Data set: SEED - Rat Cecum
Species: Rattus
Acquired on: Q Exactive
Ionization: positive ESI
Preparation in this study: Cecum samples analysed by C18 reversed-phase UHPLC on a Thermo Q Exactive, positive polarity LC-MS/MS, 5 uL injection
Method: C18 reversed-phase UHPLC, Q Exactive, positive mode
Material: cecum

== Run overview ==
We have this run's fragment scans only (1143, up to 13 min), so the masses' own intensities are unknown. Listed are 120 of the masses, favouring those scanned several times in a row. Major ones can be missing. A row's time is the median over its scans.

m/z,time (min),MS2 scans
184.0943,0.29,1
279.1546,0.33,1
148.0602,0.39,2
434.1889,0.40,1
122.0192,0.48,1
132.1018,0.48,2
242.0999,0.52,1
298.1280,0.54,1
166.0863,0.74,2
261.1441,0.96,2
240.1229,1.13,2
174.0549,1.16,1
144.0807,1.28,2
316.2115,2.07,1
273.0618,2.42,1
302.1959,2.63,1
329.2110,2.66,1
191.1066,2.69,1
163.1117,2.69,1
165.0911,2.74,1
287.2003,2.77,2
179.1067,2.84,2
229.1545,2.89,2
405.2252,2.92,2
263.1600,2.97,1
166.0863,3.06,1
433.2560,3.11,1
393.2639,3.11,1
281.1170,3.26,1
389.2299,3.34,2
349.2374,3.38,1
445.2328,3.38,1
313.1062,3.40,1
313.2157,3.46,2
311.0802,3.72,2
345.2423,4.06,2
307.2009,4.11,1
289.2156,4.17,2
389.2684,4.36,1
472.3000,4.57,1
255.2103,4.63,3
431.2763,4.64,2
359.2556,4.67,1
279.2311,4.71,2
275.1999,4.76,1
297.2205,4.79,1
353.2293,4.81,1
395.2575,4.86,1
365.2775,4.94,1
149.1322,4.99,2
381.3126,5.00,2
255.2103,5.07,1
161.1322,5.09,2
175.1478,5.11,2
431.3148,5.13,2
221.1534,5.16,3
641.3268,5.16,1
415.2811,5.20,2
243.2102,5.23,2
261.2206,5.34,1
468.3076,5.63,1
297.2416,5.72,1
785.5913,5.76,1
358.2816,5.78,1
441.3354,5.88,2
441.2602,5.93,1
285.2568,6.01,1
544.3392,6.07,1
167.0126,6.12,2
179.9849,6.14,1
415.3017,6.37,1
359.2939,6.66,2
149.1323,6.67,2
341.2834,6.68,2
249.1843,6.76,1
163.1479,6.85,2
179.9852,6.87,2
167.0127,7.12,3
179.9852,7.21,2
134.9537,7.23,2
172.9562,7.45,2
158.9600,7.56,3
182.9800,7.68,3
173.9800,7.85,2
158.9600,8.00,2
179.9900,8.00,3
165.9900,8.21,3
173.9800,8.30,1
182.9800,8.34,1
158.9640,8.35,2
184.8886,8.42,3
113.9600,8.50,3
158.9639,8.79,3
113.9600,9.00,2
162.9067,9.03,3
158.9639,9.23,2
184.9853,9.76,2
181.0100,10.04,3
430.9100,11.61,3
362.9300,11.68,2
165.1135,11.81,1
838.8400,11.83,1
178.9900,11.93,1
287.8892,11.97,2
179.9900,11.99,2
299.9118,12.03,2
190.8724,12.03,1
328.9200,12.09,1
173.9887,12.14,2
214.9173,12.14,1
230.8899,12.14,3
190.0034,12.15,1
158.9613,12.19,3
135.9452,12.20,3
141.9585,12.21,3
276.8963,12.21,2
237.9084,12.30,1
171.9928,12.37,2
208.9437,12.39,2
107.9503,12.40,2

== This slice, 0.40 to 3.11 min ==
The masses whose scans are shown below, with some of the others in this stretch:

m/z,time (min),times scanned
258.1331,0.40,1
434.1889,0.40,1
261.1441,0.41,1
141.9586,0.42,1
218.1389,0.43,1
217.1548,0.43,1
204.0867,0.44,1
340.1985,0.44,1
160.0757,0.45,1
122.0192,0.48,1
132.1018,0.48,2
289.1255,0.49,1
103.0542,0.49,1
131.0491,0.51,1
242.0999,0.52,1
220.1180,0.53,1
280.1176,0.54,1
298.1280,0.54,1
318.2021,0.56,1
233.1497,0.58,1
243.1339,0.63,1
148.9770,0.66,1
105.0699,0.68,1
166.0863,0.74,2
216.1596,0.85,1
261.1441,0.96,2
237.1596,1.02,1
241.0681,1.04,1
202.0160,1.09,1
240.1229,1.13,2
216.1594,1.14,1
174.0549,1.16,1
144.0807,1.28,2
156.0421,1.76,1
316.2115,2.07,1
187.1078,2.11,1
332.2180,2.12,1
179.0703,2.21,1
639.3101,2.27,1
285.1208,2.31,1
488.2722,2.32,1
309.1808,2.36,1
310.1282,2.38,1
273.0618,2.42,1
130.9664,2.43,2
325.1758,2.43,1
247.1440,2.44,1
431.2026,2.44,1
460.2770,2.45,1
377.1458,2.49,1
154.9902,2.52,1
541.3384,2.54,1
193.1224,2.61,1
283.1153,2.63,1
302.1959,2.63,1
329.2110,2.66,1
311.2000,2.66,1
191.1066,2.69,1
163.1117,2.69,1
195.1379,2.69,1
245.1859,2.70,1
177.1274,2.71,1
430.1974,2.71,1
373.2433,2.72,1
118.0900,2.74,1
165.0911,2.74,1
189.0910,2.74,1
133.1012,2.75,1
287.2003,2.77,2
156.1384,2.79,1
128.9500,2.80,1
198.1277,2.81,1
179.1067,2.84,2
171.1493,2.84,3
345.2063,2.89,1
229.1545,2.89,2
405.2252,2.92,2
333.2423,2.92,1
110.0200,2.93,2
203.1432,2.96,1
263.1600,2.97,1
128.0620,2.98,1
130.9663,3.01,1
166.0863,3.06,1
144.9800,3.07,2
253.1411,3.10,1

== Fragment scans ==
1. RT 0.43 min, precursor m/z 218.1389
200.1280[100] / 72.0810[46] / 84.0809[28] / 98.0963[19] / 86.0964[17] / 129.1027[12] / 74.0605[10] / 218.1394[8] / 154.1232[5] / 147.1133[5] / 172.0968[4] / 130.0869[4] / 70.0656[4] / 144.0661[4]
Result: Peaks explained: 200.1280 C10H18NO3+, 98.0963 C6H12N+, 86.0964 C5H12N+, 84.0809 C5H10N+, 74.0605 C3H8NO+, 72.0810 C4H10N+. The ion is C10H20NO4+.

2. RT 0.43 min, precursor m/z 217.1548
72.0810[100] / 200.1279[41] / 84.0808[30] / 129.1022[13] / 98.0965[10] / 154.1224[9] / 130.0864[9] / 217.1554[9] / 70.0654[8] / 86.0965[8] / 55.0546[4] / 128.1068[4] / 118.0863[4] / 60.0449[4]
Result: Fragments: 200.1279 C10H18NO3+, 84.0808 C5H10N+, 72.0810 C4H10N+. Ion C10H21N2O3+, likely [M+H]+ of C10H20N2O3; structure open. Likely class: Carboxylic acids and derivatives.

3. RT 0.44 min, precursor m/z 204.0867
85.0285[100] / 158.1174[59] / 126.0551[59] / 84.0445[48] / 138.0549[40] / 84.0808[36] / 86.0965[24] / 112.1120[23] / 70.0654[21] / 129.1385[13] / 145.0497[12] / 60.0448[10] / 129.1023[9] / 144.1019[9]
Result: Assigned ions: 126.0551 C6H8NO2+, 85.0285 C4H5O2+, 84.0445 C4H6NO+. The ion is C8H14NO5+.

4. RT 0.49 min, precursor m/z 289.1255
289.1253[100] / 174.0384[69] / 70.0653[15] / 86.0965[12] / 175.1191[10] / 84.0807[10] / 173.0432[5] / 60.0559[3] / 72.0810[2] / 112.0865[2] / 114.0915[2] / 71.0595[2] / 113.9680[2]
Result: Fragments with one fitting formula: 86.0965 C5H12N+, 84.0807 C5H10N+, 70.0653 C4H8N+. Commonly read as 86.0965 (leucine or isoleucine immonium), 70.0653 (proline immonium), though other structures fit.

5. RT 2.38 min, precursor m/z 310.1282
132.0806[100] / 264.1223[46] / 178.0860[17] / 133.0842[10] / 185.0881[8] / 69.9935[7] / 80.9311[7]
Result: Precursor loses CH2O2 to 264.1223, C5H8O4 to 178.0860. Candidate ion formulas, none certain: C15H20NO6+ 0.87. If right, neutral C15H19NO6, [M+H]+. Under C15H20NO6+: assigned ions: 264.1223 C14H18NO4+, 132.0806 C9H10N+.

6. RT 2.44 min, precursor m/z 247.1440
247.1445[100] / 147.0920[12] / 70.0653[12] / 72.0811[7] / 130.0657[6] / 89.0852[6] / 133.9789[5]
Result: Assigned ions: 147.0920 C9H11N2+, 72.0811 C4H10N+, 70.0653 C4H8N+. Best ion formula, uncertain: C14H19N2O2+.

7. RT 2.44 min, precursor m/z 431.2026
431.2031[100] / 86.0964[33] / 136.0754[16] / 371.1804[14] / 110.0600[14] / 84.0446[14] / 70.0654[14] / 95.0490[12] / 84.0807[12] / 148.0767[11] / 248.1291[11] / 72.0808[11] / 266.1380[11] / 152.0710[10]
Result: Fragments with one fitting formula: 136.0754 C8H10NO+, 110.0600 C6H8NO+, 86.0964 C5H12N+, 84.0446 C4H6NO+, 70.0654 C4H8N+. Commonly read as 136.0754 (tyrosine immonium), 86.0964 (leucine or isoleucine immonium), 84.0446 (glutamate or glutamine fragment), though other structures fit.

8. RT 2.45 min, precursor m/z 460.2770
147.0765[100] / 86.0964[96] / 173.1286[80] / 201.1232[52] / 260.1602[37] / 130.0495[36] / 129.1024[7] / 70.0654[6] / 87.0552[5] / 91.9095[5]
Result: Fragments: 173.1286 C8H17N2O2+, 147.0765 C5H11N2O3+, 86.0964 C5H12N+. Ion C20H38N5O7+, likely [M+H]+ of C20H37N5O7; structure open.

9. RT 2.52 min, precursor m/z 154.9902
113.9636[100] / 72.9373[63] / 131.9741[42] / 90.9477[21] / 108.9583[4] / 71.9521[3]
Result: Likely inorganic or metal-containing ion.

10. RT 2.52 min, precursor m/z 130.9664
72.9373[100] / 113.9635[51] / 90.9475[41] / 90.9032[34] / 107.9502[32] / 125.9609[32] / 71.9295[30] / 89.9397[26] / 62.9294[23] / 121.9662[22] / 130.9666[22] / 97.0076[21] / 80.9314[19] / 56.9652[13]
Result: Likely inorganic or metal-containing ion.

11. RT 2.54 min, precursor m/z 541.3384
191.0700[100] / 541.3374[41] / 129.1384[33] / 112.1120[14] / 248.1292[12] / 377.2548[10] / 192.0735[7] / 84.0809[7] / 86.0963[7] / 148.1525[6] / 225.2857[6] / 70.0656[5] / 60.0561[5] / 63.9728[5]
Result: Peaks explained: 191.0700 C11H11O3+, 129.1384 C7H17N2+. Ion C30H45N4O5+, likely [M+H]+ of C30H44N4O5; structure open.

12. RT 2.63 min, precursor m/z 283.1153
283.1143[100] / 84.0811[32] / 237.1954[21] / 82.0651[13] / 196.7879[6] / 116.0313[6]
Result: Fragments with one fitting formula: 84.0811 C5H10N+, 82.0651 C5H8N+. Commonly read as 84.0811 (lysine or pipecolate immonium), though other structures fit.

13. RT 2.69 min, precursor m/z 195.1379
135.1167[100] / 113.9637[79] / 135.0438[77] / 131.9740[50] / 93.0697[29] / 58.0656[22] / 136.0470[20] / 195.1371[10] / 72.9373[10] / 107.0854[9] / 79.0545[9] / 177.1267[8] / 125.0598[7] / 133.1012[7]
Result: Precursor loses C2H4O2 to 135.1167. Peaks explained: 135.1167 C10H15+, 107.0854 C8H11+, 93.0697 C7H9+. Ion C12H19O2+, likely [M+H]+ of C12H18O2; structure open.

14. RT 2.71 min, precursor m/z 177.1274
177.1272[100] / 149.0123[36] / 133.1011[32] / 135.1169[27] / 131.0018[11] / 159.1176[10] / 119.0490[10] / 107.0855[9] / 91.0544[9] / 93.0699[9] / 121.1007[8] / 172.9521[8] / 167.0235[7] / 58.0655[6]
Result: Precursor loses H2O to 159.1176, C2H2O to 135.1169. Fragment formulas: 159.1176 C12H15+, 135.1169 C10H15+, 133.1011 C10H13+, 119.0490 C8H7O+. The ion is C12H17O+.

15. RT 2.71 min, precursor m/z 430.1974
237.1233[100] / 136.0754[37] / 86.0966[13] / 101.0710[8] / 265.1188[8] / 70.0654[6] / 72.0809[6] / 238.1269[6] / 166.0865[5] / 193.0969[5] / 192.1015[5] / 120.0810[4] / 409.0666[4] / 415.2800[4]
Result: Assigned product ions: 265.1188 C13H17N2O4+, 237.1233 C12H17N2O3+, 136.0754 C8H10NO+, 101.0710 C4H9N2O+, 86.0966 C5H12N+, 70.0654 C4H8N+. Likely Thr-Tyr-Phe, CC(O)C(N)C(=O)NC(Cc1ccc(O)cc1)C(=O)NC(Cc1ccccc1)C(=O)O or a close isomer (C22H27N3O6, [M+H]+).

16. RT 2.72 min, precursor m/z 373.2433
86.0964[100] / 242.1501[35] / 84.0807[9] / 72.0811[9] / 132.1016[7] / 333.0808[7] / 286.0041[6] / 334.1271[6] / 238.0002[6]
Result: Assigned ions: 242.1501 C11H20N3O3+, 86.0964 C5H12N+, 84.0807 C5H10N+. [M+H]+ of C17H32N4O5; a weak lead is Leu-Gln-Ile, CCC(C)C(NC(=O)C(CCC(N)=O)NC(=O)C(N)CC(C)C)C(=O)O or something close to it.

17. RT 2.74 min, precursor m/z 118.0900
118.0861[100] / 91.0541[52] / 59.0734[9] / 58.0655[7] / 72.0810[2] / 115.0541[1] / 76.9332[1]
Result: Unknown.

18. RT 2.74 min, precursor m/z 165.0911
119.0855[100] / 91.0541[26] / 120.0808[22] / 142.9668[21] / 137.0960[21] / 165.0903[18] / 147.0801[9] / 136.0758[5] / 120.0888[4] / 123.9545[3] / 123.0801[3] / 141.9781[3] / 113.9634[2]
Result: Precursor loses CO to 137.0960, CH2O2 to 119.0855. Candidate ion formulas, none certain: C10H13O2+ 0.94. Under C10H13O2+: assigned product ions: 119.0855 C9H11+, 91.0541 C7H7+.

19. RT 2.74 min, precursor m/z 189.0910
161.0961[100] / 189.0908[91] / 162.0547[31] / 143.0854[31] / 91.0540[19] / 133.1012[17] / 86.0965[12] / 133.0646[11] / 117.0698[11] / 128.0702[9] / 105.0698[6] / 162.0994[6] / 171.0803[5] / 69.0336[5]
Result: Precursor loses CO to 161.0961, CH2O2 to 143.0854. Fragments with one fitting formula: 143.0854 C11H11+, 133.1012 C10H13+, 117.0698 C9H9+, 91.0540 C7H7+, 86.0965 C5H12N+. Commonly read as 91.0540 (benzyl or tropylium), though other structures fit.

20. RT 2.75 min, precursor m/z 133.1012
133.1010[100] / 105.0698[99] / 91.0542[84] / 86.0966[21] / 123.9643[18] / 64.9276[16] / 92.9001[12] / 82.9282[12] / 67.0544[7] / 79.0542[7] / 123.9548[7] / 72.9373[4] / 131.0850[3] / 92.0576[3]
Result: Precursor loses C2H4 to 105.0698, C3H6 to 91.0542. Fragments with one fitting formula: 105.0698 C8H9+, 91.0542 C7H7+, 79.0542 C6H7+, 67.0544 C5H7+. Commonly read as 91.0542 (benzyl or tropylium), though other structures fit.

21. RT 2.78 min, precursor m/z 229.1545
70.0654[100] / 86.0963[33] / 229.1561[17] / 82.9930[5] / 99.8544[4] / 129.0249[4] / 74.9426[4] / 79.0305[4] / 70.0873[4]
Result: Fragments: 86.0963 C5H12N+, 70.0654 C4H8N+. Ion C11H21N2O3+, likely [M+H]+ of C11H20N2O3; structure open. Likely class: Carboxylic acids and derivatives.
Structure candidates for C11H20N2O3 [M+H]+, most likely first: Pro-ile, CCC(C)C(NC(=O)C1CCCN1)C(=O)O: 0.22; other: 0.78

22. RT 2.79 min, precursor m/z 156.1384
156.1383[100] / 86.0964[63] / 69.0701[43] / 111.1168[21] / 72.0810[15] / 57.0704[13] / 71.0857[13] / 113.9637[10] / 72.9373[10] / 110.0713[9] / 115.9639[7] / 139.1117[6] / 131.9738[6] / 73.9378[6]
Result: Precursor loses CH3NO to 111.1168. Peaks explained: 111.1168 C8H15+, 86.0964 C5H12N+, 72.0810 C4H10N+, 71.0857 C5H11+, 69.0701 C5H9+, 57.0704 C4H9+. A weak lead: FA 9:1 amide, C9H17NO, [M+H]+.

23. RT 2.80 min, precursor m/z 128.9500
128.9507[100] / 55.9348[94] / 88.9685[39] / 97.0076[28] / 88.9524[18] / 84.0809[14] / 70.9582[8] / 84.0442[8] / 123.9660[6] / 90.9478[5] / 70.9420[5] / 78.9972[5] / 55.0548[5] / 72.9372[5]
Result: Likely inorganic or metal-containing ion.

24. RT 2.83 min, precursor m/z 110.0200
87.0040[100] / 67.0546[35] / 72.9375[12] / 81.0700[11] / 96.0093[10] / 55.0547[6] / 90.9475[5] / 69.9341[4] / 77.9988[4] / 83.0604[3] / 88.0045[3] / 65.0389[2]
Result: Likely inorganic or metal-containing ion. This scan alone may not settle the call.

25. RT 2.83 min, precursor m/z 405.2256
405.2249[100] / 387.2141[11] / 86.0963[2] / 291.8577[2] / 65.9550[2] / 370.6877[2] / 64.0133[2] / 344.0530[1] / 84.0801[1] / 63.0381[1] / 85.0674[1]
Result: Precursor loses H2O to 387.2141. Fragments with one fitting formula: 86.0963 C5H12N+, 84.0801 C5H10N+. Commonly read as 86.0963 (leucine or isoleucine immonium), though other structures fit. Candidate ion formulas, none certain: C18H34ClN4O4+ 0.11.

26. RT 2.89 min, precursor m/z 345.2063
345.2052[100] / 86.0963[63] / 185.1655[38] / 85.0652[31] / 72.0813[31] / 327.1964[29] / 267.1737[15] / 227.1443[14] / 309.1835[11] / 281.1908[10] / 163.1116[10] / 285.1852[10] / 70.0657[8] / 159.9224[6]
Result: Precursor loses H2O to 327.1964, C2H4O2 to 285.1852, CH2O2 + H2O to 281.1908. Fragments with one fitting formula: 163.1116 C11H15O+, 86.0963 C5H12N+, 85.0652 C5H9O+, 72.0813 C4H10N+, 70.0657 C4H8N+. Commonly read as 86.0963 (leucine or isoleucine immonium), though other structures fit.

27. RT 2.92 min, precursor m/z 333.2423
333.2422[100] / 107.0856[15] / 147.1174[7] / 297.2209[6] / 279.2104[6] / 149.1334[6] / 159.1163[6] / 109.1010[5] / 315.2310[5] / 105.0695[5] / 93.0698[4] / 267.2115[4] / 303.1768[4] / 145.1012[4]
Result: Precursor loses H2O to 315.2310, 2 H2O to 297.2209, 3 H2O to 279.2104. Fragments: 147.1174 C11H15+, 107.0856 C8H11+. Ion C21H33O3+, likely [M+H]+ of C21H32O3; structure open. Likely class: Steroids and steroid derivatives.
Structure candidates for C21H32O3 [M+H]+, most likely first: Alfaxalone, CC(=O)C1CCC2C3CCC4CC(O)CCC4(C)C3C(=O)CC12C: 0.48; CC1CCC2C(C1)C(=O)CC1C2CCC2(C)C(C(=O)CO)CCC12: 0.12; 5beta-dihydrodeoxycorticosterone, CC12CCC(=O)CC1CCC1C2CCC2(C)C(C(=O)CO)CCC12: 0.08; CC12CCCCC1=CC(=O)C1C2CCC2(C)C(C(O)CO)CCC12: 0.04; other: 0.28

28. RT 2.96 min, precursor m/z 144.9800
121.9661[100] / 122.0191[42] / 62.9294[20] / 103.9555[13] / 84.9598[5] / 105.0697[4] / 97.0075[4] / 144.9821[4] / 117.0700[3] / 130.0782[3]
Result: Likely inorganic or metal-containing ion.

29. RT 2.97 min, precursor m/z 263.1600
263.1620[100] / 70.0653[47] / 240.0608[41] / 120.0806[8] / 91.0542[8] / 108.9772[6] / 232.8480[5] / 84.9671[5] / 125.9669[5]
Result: Fragments with one fitting formula: 70.0653 C4H8N+. Commonly read as 70.0653 (proline immonium), though other structures fit.

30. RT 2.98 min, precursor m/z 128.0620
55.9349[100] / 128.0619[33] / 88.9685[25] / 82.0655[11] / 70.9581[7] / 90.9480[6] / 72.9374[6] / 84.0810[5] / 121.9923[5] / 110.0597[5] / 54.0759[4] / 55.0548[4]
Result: Likely inorganic or metal-containing ion. This scan alone may not settle the call.

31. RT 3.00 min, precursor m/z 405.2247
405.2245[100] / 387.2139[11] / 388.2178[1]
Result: Precursor loses H2O to 387.2139. Ion C21H34NaO6+, likely [M+Na]+ of C21H34O6; structure open.
Structure candidates for C21H34O6 [M+Na]+, most likely first: Sarcostin, CC(O)C1(O)CCC2(O)C3(O)CC=C4CC(O)CCC4(C)C3CC(O)C12C: 0.16; CC(O)C1(O)CCC2(O)C3CC=C4CC(O)CCC4(C)C3C(O)C2(O)C1C: 0.03; other: 0.81

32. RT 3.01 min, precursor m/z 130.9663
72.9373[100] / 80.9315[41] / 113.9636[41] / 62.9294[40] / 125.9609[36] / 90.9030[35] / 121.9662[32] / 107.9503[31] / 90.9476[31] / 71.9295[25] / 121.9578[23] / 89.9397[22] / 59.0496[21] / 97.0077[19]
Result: Likely inorganic or metal-containing ion.

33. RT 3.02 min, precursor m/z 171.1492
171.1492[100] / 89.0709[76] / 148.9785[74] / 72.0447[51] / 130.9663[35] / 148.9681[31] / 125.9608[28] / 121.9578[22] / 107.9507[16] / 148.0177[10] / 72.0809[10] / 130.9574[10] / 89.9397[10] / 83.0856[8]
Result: Assigned ions: 89.0709 C3H9N2O+, 83.0856 C6H11+, 72.0809 C4H10N+, 72.0447 C3H6NO+. Ion C9H19N2O+, likely [M+H]+ of C9H18N2O; structure open.

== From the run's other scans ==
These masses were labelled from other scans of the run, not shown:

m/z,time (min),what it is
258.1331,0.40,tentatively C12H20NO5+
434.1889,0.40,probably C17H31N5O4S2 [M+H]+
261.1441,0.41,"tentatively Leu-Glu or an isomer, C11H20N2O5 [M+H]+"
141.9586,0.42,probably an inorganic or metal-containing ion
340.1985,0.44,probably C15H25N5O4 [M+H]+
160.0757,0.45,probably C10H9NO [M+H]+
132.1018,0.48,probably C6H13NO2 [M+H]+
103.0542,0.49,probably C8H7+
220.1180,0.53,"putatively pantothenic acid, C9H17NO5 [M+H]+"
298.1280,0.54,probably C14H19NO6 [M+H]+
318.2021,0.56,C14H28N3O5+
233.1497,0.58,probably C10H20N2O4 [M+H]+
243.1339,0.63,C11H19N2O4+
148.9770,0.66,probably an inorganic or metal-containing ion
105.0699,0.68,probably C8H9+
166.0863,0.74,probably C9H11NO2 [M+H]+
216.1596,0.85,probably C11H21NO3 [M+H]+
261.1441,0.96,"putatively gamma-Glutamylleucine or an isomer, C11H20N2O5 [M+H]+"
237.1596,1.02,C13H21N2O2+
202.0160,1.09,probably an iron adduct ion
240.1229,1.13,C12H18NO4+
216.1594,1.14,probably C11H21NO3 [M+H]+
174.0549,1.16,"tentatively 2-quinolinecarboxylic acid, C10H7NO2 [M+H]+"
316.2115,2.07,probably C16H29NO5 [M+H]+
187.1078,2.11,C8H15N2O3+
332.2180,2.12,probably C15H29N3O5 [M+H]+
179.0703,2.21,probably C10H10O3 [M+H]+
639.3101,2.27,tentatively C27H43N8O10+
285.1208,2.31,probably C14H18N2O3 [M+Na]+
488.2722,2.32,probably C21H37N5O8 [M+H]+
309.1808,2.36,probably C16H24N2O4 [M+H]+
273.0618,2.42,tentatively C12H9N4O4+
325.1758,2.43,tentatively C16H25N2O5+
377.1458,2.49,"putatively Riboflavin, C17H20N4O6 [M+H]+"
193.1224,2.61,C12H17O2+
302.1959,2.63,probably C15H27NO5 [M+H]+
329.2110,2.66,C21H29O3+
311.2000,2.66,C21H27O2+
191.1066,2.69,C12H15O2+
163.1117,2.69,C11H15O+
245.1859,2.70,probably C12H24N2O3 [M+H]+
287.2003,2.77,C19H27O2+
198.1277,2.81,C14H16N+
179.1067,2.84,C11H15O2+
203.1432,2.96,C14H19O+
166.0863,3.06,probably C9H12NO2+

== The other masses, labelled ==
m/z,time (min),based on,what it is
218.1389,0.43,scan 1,C10H20NO4+
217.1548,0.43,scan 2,probably C10H20N2O3 [M+H]+
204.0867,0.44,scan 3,C8H14NO5+
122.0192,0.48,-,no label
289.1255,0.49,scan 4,no label
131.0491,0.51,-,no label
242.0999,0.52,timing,probably [M+Na]+ of the molecule that gives 220.1180 (putatively pantothenic acid)
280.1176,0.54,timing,probably [M+H-H2O]+ of the molecule that gives 298.1280 (C14H19NO6)
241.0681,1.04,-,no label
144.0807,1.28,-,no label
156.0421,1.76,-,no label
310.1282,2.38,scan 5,no label
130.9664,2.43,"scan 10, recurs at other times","probably an inorganic or metal-containing ion (perhaps background, or a peak's tail)"
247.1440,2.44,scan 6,tentatively C14H19N2O2+
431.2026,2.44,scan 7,no label
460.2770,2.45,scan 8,probably C20H37N5O7 [M+H]+
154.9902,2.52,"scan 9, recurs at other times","probably an inorganic or metal-containing ion (perhaps background, or a peak's tail)"
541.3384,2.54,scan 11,probably C30H44N4O5 [M+H]+
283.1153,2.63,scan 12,no label
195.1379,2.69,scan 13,probably C12H18O2 [M+H]+
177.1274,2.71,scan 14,C12H17O+
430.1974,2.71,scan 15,"likely Thr-Tyr-Phe or an isomer, C22H27N3O6 [M+H]+"
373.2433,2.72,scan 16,"tentatively Leu-Gln-Ile or an isomer, C17H32N4O5 [M+H]+"
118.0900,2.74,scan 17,no label
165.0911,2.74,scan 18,no label
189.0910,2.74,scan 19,no label
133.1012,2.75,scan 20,no label
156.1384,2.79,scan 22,"tentatively FA 9:1 amide, C9H17NO [M+H]+"
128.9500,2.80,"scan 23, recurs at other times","probably an inorganic or metal-containing ion (perhaps background, or a peak's tail)"
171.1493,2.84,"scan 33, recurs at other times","probably C9H18N2O [M+H]+ (perhaps background, or a peak's tail)"
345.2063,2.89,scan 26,no label
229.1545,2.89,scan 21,probably C11H20N2O3 [M+H]+
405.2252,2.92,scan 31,probably C21H34O6 [M+Na]+
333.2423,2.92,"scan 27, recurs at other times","probably C21H32O3 [M+H]+ (perhaps background, or a peak's tail)"
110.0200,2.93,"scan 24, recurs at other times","probably an inorganic or metal-containing ion (perhaps background, or a peak's tail)"
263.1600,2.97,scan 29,no label
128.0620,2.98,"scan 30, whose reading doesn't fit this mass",no label
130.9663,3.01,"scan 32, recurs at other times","probably an inorganic or metal-containing ion (perhaps background, or a peak's tail)"
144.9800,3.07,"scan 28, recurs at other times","probably an inorganic or metal-containing ion (perhaps background, or a peak's tail)"
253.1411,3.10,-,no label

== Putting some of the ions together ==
- At 0.53 min, 2 masses probably come from one molecule, putatively pantothenic acid (C9H17NO5): 220.1180 [M+H]+ and 242.0999 [M+Na]+.
- At 0.54 min, 2 masses probably come from one molecule, C14H19NO6: 298.1280 [M+H]+ and 280.1176 [M+H-H2O]+.